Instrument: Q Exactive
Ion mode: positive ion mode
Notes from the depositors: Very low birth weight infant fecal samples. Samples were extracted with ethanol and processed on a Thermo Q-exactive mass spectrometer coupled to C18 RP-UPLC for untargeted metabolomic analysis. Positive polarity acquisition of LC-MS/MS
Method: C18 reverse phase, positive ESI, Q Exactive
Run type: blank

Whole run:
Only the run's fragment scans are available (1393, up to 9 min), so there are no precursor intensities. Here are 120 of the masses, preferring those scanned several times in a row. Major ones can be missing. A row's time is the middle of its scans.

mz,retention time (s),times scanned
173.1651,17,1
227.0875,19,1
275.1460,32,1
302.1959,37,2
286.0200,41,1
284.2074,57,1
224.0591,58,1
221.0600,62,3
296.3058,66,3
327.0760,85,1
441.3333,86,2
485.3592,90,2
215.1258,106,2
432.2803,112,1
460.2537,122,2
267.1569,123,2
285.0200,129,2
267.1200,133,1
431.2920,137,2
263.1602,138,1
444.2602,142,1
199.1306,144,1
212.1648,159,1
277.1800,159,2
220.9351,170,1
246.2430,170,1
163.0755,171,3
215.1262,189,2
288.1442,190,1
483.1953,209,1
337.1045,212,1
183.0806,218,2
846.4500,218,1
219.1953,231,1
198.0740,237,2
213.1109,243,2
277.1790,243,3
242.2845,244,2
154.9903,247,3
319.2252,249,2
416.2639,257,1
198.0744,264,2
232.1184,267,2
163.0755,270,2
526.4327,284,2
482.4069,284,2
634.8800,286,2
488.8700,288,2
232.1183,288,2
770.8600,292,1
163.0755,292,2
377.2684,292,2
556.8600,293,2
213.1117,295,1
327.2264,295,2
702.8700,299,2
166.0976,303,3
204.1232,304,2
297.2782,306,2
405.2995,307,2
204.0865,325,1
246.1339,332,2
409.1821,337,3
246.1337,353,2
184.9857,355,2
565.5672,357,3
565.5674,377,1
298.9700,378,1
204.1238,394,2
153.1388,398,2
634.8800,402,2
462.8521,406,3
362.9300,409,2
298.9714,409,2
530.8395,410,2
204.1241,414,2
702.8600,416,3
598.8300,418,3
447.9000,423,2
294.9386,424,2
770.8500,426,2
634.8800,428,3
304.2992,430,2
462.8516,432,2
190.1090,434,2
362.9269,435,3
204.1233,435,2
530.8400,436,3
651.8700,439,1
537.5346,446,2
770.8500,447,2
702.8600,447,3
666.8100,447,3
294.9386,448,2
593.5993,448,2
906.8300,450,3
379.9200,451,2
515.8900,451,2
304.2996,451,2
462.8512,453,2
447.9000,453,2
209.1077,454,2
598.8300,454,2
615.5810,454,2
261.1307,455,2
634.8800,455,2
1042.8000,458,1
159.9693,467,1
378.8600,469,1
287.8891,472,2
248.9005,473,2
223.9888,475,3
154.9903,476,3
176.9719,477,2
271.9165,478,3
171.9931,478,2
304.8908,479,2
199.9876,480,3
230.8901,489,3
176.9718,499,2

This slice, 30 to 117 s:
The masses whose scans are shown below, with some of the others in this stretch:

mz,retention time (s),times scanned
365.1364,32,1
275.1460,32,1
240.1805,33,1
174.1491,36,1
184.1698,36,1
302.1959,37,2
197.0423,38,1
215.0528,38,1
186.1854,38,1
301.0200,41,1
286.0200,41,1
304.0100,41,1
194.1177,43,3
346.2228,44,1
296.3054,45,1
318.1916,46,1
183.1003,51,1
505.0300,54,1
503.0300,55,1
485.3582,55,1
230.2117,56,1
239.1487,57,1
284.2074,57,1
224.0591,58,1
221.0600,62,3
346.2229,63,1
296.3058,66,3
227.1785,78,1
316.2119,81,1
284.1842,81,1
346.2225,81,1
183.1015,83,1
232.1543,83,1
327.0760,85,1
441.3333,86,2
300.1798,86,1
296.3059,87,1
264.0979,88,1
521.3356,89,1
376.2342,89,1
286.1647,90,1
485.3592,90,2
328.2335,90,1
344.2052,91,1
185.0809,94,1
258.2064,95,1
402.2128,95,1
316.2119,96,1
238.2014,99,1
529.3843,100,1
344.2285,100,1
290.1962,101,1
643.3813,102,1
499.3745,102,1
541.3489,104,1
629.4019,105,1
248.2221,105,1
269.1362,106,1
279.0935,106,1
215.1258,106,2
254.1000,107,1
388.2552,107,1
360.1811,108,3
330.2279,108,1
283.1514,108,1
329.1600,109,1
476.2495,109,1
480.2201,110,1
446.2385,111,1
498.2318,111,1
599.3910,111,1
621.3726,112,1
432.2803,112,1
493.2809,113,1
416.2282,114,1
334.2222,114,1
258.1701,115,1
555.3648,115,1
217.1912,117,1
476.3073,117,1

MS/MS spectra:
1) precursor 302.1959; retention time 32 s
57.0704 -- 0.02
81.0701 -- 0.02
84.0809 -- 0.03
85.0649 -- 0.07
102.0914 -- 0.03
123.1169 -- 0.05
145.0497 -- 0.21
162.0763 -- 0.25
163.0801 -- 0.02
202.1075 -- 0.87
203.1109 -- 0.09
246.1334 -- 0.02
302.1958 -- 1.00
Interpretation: Fragment formulas: 202.1075 C9H16NO4+, 162.0763 C6H12NO4+, 145.0497 C6H9O4+, 85.0649 C5H9O+. [M+H]+ of C15H27NO5, probably CC1(C)CC(O)CC(C)(C)N1CCOC(=O)CCC(=O)O.
Chance of each structure for C15H27NO5 [M+H]+:
CC1(C)CC(O)CC(C)(C)N1CCOC(=O)CCC(=O)O: 0.73
something else: 0.27

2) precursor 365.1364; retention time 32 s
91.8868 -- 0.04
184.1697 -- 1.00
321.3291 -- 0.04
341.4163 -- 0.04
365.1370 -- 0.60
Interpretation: Tentative composition C20H22NaO5+. A better scan would help confirm this. Much of the strong signal is not assigned to this ion.

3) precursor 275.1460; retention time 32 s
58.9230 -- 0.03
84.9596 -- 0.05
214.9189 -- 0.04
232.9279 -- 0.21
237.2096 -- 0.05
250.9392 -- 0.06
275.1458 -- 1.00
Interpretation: Composition C11H24NaO6+; not identified further. Another ion of the same compound would help confirm this.

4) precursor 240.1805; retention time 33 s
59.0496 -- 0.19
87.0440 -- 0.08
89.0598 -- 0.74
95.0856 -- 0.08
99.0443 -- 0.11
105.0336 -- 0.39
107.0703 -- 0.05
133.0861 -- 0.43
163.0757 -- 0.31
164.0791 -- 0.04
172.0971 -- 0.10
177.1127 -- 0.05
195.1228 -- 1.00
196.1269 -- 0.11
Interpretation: Precursor loses C2H7N to 195.1228. Fragment formulas: 195.1228 C8H19O5+, 99.0443 C5H7O2+, 95.0856 C7H11+, 89.0598 C4H9O2+, 87.0440 C4H7O2+, 59.0496 C3H7O+. Tentative composition C10H26NO5+.
Chance of each structure for C10H22O5 [M+NH4]+:
3,6,9,12-Tetraoxatetradecan-1-ol, CCOCCOCCOCCOCCO: 0.26
Tetraglyme, COCCOCCOCCOCCOC: 0.05
something else: 0.69

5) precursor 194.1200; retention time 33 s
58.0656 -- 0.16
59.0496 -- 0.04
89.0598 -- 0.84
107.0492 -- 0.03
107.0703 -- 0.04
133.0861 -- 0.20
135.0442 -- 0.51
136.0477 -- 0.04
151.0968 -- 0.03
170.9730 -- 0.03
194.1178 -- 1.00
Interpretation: Assigned product ions: 135.0442 C8H7O2+, 58.0656 C3H8N+. Ion C11H16NO2+, likely [M+H]+ of C11H15NO2; structure open.
Chance of each structure for C11H15NO2 [M+H]+:
Butyl 4-aminobenzoate, CCCCOC(=O)c1ccc(N)cc1: 0.20
pentyl pyridine-4-carboxylate, CCCCCOC(=O)c1ccncc1: 0.04
something else: 0.76

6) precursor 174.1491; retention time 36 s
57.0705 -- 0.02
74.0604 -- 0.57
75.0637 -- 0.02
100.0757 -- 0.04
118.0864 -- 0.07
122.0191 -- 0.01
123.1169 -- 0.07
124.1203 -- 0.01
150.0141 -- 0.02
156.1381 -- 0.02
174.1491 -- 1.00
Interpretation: Assigned ions: 118.0864 C5H12NO2+, 100.0757 C5H10NO+, 74.0604 C3H8NO+, 57.0705 C4H9+. Level 3: C9H19NO2 | [M+H]+ | CC1(C)CC(O)CC(C)(C)N1O or isomer. Compound class: Piperidines.

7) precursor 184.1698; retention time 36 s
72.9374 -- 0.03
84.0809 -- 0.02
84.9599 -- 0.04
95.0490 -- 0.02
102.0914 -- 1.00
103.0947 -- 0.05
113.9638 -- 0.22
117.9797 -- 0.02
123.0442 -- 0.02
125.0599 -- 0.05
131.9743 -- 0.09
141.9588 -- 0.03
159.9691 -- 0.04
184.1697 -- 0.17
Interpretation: Ion C11H22NO+, likely [M+H]+ of C11H21NO; structure open.

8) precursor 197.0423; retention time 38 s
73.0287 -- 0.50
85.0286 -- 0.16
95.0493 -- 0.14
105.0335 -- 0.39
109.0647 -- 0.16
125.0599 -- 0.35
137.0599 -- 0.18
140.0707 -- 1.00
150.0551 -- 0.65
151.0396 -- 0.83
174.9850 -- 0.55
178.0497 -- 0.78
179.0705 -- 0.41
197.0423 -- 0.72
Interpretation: Tentative composition C7H10NaO5+. May be an in-source fragment.

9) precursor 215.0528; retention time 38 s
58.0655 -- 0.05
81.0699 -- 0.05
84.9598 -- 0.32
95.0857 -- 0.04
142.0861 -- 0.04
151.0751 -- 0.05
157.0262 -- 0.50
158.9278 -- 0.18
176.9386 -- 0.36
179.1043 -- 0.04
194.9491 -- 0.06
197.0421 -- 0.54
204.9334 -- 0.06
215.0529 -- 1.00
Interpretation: Precursor loses H2O to 197.0421. Tentative composition C7H12NaO6+.

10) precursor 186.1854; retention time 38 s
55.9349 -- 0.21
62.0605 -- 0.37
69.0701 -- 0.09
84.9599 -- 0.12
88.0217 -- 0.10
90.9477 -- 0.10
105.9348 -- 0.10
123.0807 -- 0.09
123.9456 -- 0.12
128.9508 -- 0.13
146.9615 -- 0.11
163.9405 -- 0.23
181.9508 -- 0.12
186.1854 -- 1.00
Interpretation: Tentative composition C11H24NO+. A better scan would help confirm this.

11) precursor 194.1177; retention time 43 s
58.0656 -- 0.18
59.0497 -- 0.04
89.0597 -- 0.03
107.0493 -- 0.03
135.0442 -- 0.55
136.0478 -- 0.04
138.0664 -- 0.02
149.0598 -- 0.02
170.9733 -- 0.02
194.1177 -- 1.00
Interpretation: Precursor loses C3H9N to 135.0442. Assigned product ions: 135.0442 C8H7O2+, 107.0493 C7H7O+, 59.0497 C3H7O+, 58.0656 C3H8N+. [M]+ of C11H16NO2; a weak lead is (4-carboxyphenyl)methyl-trimethylazanium, C[N+](C)(C)Cc1ccc(C(=O)O)cc1 or something close to it.
Chance of each structure for C11H16NO2 [M]+:
(4-carboxyphenyl)methyl-trimethylazanium, C[N+](C)(C)Cc1ccc(C(=O)O)cc1: 0.39
(3-carboxyphenyl)methyl-trimethylazanium, C[N+](C)(C)Cc1cccc(C(=O)O)c1: 0.06
something else: 0.55

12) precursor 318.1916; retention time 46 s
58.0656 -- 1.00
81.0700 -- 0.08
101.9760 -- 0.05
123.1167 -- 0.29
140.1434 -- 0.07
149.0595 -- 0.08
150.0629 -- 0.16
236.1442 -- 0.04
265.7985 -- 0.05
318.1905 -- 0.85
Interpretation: Tentatively the lipid CAR 8:1;O2 (C15H27NO6, [M+H]+). A better scan would help confirm this.

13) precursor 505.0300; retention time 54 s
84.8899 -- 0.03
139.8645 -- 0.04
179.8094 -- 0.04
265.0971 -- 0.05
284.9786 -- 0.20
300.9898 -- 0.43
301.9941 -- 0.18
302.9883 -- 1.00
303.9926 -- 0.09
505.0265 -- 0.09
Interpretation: Formula candidates: C24H15ClNaO9+, score 0.11. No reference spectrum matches.

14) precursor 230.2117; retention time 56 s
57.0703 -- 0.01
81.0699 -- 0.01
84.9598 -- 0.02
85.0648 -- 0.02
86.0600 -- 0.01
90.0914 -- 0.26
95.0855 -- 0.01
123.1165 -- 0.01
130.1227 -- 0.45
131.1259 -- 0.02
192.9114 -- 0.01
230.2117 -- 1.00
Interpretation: Fragments: 130.1227 C7H16NO+, 90.0914 C4H12NO+. Ion C13H28NO2+, likely [M+H]+ of C13H27NO2; structure open.
Chance of each structure for C13H27NO2 [M+H]+:
1-(2-hydroxybutyl)-2,2,6,6-tetramethylpiperidin-4-ol, CCC(O)CN1C(C)(C)CC(O)CC1(C)C: 0.08
1-(4-hydroxybutyl)-2,2,6,6-tetramethylpiperidin-4-ol, CC1(C)CC(O)CC(C)(C)N1CCCCO: 0.05
something else: 0.87

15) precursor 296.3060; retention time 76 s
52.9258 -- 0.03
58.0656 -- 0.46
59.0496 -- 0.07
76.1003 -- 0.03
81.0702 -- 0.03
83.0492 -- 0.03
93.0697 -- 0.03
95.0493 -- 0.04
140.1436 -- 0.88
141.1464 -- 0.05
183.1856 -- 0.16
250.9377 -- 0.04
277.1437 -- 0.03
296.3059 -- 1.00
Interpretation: Tentative composition C18H38N3+.

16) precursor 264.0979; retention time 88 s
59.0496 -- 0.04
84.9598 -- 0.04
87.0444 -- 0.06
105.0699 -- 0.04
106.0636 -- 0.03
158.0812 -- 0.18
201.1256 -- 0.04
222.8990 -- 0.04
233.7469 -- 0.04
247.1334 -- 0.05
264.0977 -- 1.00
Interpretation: Small ions: 105.0699 C8H9+, 87.0444 C4H7O2+, 59.0496 C3H7O+. Formula candidates: C12H14N3O4+, score 0.43. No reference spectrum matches.

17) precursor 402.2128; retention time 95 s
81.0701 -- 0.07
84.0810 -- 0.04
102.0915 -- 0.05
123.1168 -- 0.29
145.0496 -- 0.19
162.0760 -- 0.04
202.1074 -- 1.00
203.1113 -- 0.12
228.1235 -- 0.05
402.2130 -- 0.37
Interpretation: Assigned product ions: 202.1074 C9H16NO4+, 145.0496 C6H9O4+, 123.1168 C9H15+, 81.0701 C6H9+. Ion C19H32NO8+, likely [M+H]+ of C19H31NO8; structure open. Likely class: Carboxylic acids and derivatives.
Chance of each structure for C19H31NO8 [M+H]+:
CC1(C)CC(OC(=O)CCC(=O)O)CC(C)(C)N1CCOC(=O)CCC(=O)O (in silico): 0.22
something else: 0.78

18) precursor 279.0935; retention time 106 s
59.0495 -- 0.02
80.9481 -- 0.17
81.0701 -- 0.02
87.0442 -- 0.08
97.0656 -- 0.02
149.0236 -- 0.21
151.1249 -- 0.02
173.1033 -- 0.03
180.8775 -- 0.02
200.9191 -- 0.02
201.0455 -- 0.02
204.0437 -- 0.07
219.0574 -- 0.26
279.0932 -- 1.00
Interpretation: Composition C18H16OP+; not identified further.

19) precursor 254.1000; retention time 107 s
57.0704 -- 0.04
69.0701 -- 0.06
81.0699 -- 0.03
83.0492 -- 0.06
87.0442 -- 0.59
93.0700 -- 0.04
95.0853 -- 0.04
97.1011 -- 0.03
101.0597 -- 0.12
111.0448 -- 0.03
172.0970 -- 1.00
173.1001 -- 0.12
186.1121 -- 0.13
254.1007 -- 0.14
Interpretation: Assigned product ions: 172.0970 C8H14NO3+, 87.0442 C4H7O2+. Tentatively 2-[acetyl(2-acetyloxyethyl)amino]ethyl acetate, CC(=O)OCCN(CCOC(C)=O)C(C)=O (C10H17NO5, [M+Na]+). Likely class: Carboxylic acids and derivatives.
Chance of each structure for C10H17NO5 [M+Na]+:
2-[acetyl(2-acetyloxyethyl)amino]ethyl acetate, CC(=O)OCCN(CCOC(C)=O)C(C)=O: 0.63
something else: 0.37

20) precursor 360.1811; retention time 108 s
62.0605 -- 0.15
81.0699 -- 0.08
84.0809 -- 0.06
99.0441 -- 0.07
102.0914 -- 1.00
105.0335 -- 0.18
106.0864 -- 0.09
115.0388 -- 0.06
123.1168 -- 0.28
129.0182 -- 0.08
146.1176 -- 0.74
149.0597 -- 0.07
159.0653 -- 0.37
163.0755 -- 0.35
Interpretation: Assigned ions: 163.0755 C10H11O2+, 159.0653 C7H11O4+, 123.1168 C9H15+, 105.0335 C7H5O+. Tentative composition C20H26NO5+. Likely class: Benzene and substituted derivatives.

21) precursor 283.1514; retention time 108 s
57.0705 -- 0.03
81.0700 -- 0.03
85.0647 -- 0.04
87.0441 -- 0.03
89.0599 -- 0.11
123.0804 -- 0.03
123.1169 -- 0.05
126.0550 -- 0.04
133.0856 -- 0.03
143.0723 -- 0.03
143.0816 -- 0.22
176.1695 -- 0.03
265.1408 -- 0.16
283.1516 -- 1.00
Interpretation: Precursor loses H2O to 265.1408. Tentative composition C15H23O5+. A better scan would help confirm this.

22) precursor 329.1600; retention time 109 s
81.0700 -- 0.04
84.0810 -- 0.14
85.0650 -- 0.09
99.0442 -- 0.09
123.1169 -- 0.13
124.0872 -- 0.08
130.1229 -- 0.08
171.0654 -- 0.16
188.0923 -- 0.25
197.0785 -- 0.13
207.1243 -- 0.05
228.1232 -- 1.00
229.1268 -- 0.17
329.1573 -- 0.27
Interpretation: Small ions: 123.1169 C9H15+, 84.0810 C5H10N+. Formula candidates: C17H21N4O3+, score 0.24. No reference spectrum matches.

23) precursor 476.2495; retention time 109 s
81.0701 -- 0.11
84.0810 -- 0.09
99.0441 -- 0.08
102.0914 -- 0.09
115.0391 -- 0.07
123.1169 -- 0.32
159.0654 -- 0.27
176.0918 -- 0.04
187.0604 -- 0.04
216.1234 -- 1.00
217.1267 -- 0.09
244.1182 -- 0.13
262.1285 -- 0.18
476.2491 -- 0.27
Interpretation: Small ions: 123.1169 C9H15+, 115.0391 C5H7O3+, 84.0810 C5H10N+, 81.0701 C6H9+. Formula candidates: C22H38NO10+, score 0.33. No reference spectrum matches.

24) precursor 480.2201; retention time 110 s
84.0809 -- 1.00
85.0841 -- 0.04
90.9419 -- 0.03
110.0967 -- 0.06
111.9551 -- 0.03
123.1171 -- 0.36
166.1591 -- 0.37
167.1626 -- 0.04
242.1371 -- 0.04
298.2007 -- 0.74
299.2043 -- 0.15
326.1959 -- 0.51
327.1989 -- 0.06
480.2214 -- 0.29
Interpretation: Small ions: 166.1591 C11H20N+, 123.1171 C9H15+, 110.0967 C7H12N+, 84.0809 C5H10N+. Commonly read as 84.0809 (lysine or pipecolate immonium), though other structures fit. Formula candidates: C28H34NO4S+, score 0.29; C22H35NNaO9+, score 0.15. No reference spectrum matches.

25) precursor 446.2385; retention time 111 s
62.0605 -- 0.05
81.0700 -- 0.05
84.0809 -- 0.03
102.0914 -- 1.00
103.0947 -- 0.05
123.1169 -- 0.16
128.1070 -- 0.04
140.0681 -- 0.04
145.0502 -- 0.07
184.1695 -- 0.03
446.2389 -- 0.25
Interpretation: Fragment formulas: 123.1169 C9H15+, 102.0914 C5H12NO+. Tentative composition C21H36NO9+.
Chance of each structure for C21H35NO9 [M+H]+:
CC1(C)CC(OC(=O)CCC(=O)OCCOC(=O)CCC(=O)O)CC(C)(C)N1CCO (in silico): 0.21
something else: 0.79

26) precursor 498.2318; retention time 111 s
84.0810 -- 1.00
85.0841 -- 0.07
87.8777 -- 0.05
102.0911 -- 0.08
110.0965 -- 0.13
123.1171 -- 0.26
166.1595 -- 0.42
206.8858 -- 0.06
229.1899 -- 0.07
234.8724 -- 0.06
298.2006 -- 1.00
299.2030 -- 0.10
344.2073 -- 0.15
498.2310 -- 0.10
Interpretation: Tentative composition C19H41KNO11+. Another ion of the same compound would help confirm this.

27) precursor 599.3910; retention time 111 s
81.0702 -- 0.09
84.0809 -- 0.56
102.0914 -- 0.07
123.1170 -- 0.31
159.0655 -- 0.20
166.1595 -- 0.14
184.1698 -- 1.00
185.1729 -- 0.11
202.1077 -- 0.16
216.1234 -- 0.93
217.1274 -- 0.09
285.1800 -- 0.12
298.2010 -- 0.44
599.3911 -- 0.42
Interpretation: Fragments: 216.1234 C10H18NO4+, 184.1698 C11H22NO+, 84.0809 C5H10N+. Tentative composition C31H55N2O9+.

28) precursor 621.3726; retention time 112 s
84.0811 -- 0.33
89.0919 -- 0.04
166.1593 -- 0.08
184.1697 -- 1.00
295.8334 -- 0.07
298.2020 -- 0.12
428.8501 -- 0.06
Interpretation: Small ions: 166.1593 C11H20N+, 84.0811 C5H10N+. Commonly read as 84.0811 (lysine or pipecolate immonium), though other structures fit. Formula: undetermined. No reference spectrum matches.

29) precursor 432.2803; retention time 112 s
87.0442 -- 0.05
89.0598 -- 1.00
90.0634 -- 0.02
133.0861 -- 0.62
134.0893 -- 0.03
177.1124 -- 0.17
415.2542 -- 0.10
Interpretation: Precursor loses NH3 to 415.2542. Peaks explained: 177.1124 C8H17O4+, 133.0861 C6H13O3+, 89.0598 C4H9O2+. [M+NH4]+ of C18H38O10, probably Nonaethylene glycol, OCCOCCOCCOCCOCCOCCOCCOCCOCCO. Likely class: Organooxygen compounds.
Chance of each structure for C18H38O10 [M+NH4]+:
Nonaethylene glycol, OCCOCCOCCOCCOCCOCCOCCOCCOCCO: 0.87
something else: 0.13

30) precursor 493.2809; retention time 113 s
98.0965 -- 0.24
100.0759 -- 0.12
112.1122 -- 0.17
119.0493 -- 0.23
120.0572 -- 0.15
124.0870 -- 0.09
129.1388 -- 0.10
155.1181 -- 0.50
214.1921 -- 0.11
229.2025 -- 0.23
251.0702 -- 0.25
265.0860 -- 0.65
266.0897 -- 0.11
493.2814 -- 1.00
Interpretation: Fragment formulas: 265.0860 C17H13O3+, 251.0702 C16H11O3+, 155.1181 C8H15N2O+, 98.0965 C6H12N+. [M+H]+ of C28H36N4O4; a weak lead is O=C1C2c3cc(ccc3OC2c2ccc(O)cc2)C2CC(O)=NCCCN1CCCCNCCCN2 or something close to it. Likely class: 2-arylbenzofuran flavonoids.
Chance of each structure for C28H36N4O4 [M+H]+:
O=C1C2c3cc(ccc3OC2c2ccc(O)cc2)C2CC(O)=NCCCN1CCCCNCCCN2: 0.35
O=C1CC2NCCCNCCCCN(CCCN1)C(=O)C=Cc1ccc(O)c(c1)Oc1ccc2cc1: 0.12
O=C1CC2NCCCNCCCCN(CCCN1)C(=O)C1c3c(cccc32)OC1c1ccc(O)cc1: 0.11
O=C1CC2NCCCCNCCCN(CCCN1)C(=O)C1c3cc2ccc3OC1c1ccc(O)cc1: 0.06
something else: 0.36

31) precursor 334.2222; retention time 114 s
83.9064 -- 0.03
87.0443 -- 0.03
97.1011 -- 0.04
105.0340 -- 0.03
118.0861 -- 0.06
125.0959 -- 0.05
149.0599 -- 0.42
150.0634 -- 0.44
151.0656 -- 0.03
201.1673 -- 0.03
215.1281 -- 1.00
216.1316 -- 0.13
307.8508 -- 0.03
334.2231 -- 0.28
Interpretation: Ion C16H32NO6+, likely [M+NH4]+ of C16H28O6; structure open. A better scan would help confirm this.

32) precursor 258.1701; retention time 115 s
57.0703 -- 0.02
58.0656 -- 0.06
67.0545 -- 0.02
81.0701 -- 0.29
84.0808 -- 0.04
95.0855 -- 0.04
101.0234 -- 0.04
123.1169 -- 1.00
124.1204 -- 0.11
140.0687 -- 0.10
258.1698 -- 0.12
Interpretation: Fragments: 123.1169 C9H15+, 95.0855 C7H11+, 81.0701 C6H9+. Ion C13H24NO4+, likely [M+NH4]+ of C13H20O4; structure open.

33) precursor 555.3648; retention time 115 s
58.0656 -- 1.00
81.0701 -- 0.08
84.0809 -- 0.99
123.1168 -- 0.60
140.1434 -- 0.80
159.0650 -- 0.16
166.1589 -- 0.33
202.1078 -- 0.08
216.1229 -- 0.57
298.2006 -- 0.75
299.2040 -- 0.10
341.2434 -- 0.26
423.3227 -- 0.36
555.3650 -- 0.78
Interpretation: Precursor loses C5H8O4 to 423.3227. Peaks explained: 140.1434 C9H18N+, 84.0809 C5H10N+, 58.0656 C3H8N+. Ion C29H51N2O8+, likely [M+H]+ of C29H50N2O8; structure open.

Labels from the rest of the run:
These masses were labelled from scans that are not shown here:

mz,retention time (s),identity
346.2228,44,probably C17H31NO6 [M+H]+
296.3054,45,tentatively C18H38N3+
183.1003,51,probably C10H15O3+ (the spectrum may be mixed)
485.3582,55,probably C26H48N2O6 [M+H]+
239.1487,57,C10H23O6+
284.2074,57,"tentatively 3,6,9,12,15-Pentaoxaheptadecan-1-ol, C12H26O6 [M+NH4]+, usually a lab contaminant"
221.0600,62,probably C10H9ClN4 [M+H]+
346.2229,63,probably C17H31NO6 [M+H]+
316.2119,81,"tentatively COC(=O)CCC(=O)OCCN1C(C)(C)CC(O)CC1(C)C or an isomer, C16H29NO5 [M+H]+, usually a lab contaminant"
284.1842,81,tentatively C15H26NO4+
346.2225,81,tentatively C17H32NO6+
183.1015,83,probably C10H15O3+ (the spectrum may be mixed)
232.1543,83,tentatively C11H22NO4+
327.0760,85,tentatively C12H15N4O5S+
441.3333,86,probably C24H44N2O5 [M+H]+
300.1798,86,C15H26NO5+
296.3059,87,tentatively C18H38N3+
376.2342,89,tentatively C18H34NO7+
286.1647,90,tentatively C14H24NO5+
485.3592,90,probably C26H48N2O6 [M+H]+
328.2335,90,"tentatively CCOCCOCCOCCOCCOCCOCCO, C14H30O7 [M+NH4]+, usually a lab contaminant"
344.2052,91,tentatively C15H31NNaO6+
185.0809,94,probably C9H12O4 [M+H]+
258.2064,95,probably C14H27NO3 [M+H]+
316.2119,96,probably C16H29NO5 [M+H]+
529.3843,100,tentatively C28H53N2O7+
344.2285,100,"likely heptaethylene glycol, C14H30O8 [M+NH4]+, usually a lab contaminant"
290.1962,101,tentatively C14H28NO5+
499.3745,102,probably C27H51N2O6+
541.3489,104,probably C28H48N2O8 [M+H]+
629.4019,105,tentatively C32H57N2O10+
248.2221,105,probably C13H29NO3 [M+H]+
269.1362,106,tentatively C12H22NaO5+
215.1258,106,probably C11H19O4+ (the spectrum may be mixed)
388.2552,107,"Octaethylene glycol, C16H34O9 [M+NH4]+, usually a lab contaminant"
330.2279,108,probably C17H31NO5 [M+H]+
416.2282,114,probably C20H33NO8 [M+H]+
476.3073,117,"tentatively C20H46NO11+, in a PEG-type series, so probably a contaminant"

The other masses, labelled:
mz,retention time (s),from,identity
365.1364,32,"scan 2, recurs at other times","tentatively C20H22NaO5+ (the spectrum may be mixed) (perhaps background, or a peak's tail)"
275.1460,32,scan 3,probably C11H24NaO6+
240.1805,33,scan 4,tentatively C10H26NO5+
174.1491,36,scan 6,"tentatively CC1(C)CC(O)CC(C)(C)N1O or an isomer, C9H19NO2 [M+H]+"
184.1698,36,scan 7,probably C11H21NO [M+H]+
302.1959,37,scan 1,"likely CC1(C)CC(O)CC(C)(C)N1CCOC(=O)CCC(=O)O, C15H27NO5 [M+H]+, usually a lab contaminant"
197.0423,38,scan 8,tentatively C7H10NaO5+
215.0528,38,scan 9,tentatively C7H12NaO6+
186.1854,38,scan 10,tentatively C11H24NO+
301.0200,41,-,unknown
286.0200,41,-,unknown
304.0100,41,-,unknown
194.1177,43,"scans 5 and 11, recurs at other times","tentatively (4-carboxyphenyl)methyl-trimethylazanium or an isomer, C11H16NO2 [M]+, usually a lab contaminant (perhaps background, or a peak's tail)"
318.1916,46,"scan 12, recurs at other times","tentatively CAR 8:1;O2, C15H27NO6 [M+H]+ (perhaps background, or a peak's tail)"
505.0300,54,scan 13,unknown
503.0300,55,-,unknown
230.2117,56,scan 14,probably C13H27NO2 [M+H]+
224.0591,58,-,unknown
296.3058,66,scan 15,tentatively C18H38N3+
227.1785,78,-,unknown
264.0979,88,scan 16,unknown
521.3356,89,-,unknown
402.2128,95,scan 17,probably C19H31NO8 [M+H]+
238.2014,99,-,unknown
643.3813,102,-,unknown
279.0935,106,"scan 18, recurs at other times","probably C18H16OP+ (perhaps background, or a peak's tail)"
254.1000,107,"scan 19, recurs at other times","tentatively 2-[acetyl(2-acetyloxyethyl)amino]ethyl acetate, C10H17NO5 [M+Na]+, usually a lab contaminant (perhaps background, or a peak's tail)"
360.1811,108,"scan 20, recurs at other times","tentatively C20H26NO5+ (perhaps background, or a peak's tail)"
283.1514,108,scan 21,tentatively C15H23O5+
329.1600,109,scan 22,unknown
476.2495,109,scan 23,unknown
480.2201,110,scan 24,unknown
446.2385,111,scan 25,tentatively C21H36NO9+
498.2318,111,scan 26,tentatively C19H41KNO11+
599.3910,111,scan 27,tentatively C31H55N2O9+
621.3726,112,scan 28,unknown
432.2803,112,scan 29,"likely Nonaethylene glycol, C18H38O10 [M+NH4]+, usually a lab contaminant"
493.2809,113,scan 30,"tentatively O=C1C2c3cc(ccc3OC2c2ccc(O)cc2)C2CC(O)=NCCCN1CCCCNCCCN2 or an isomer, C28H36N4O4 [M+H]+"
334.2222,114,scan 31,probably C16H28O6 [M+NH4]+
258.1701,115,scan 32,probably C13H20O4 [M+NH4]+
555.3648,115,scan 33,probably C29H50N2O8 [M+H]+
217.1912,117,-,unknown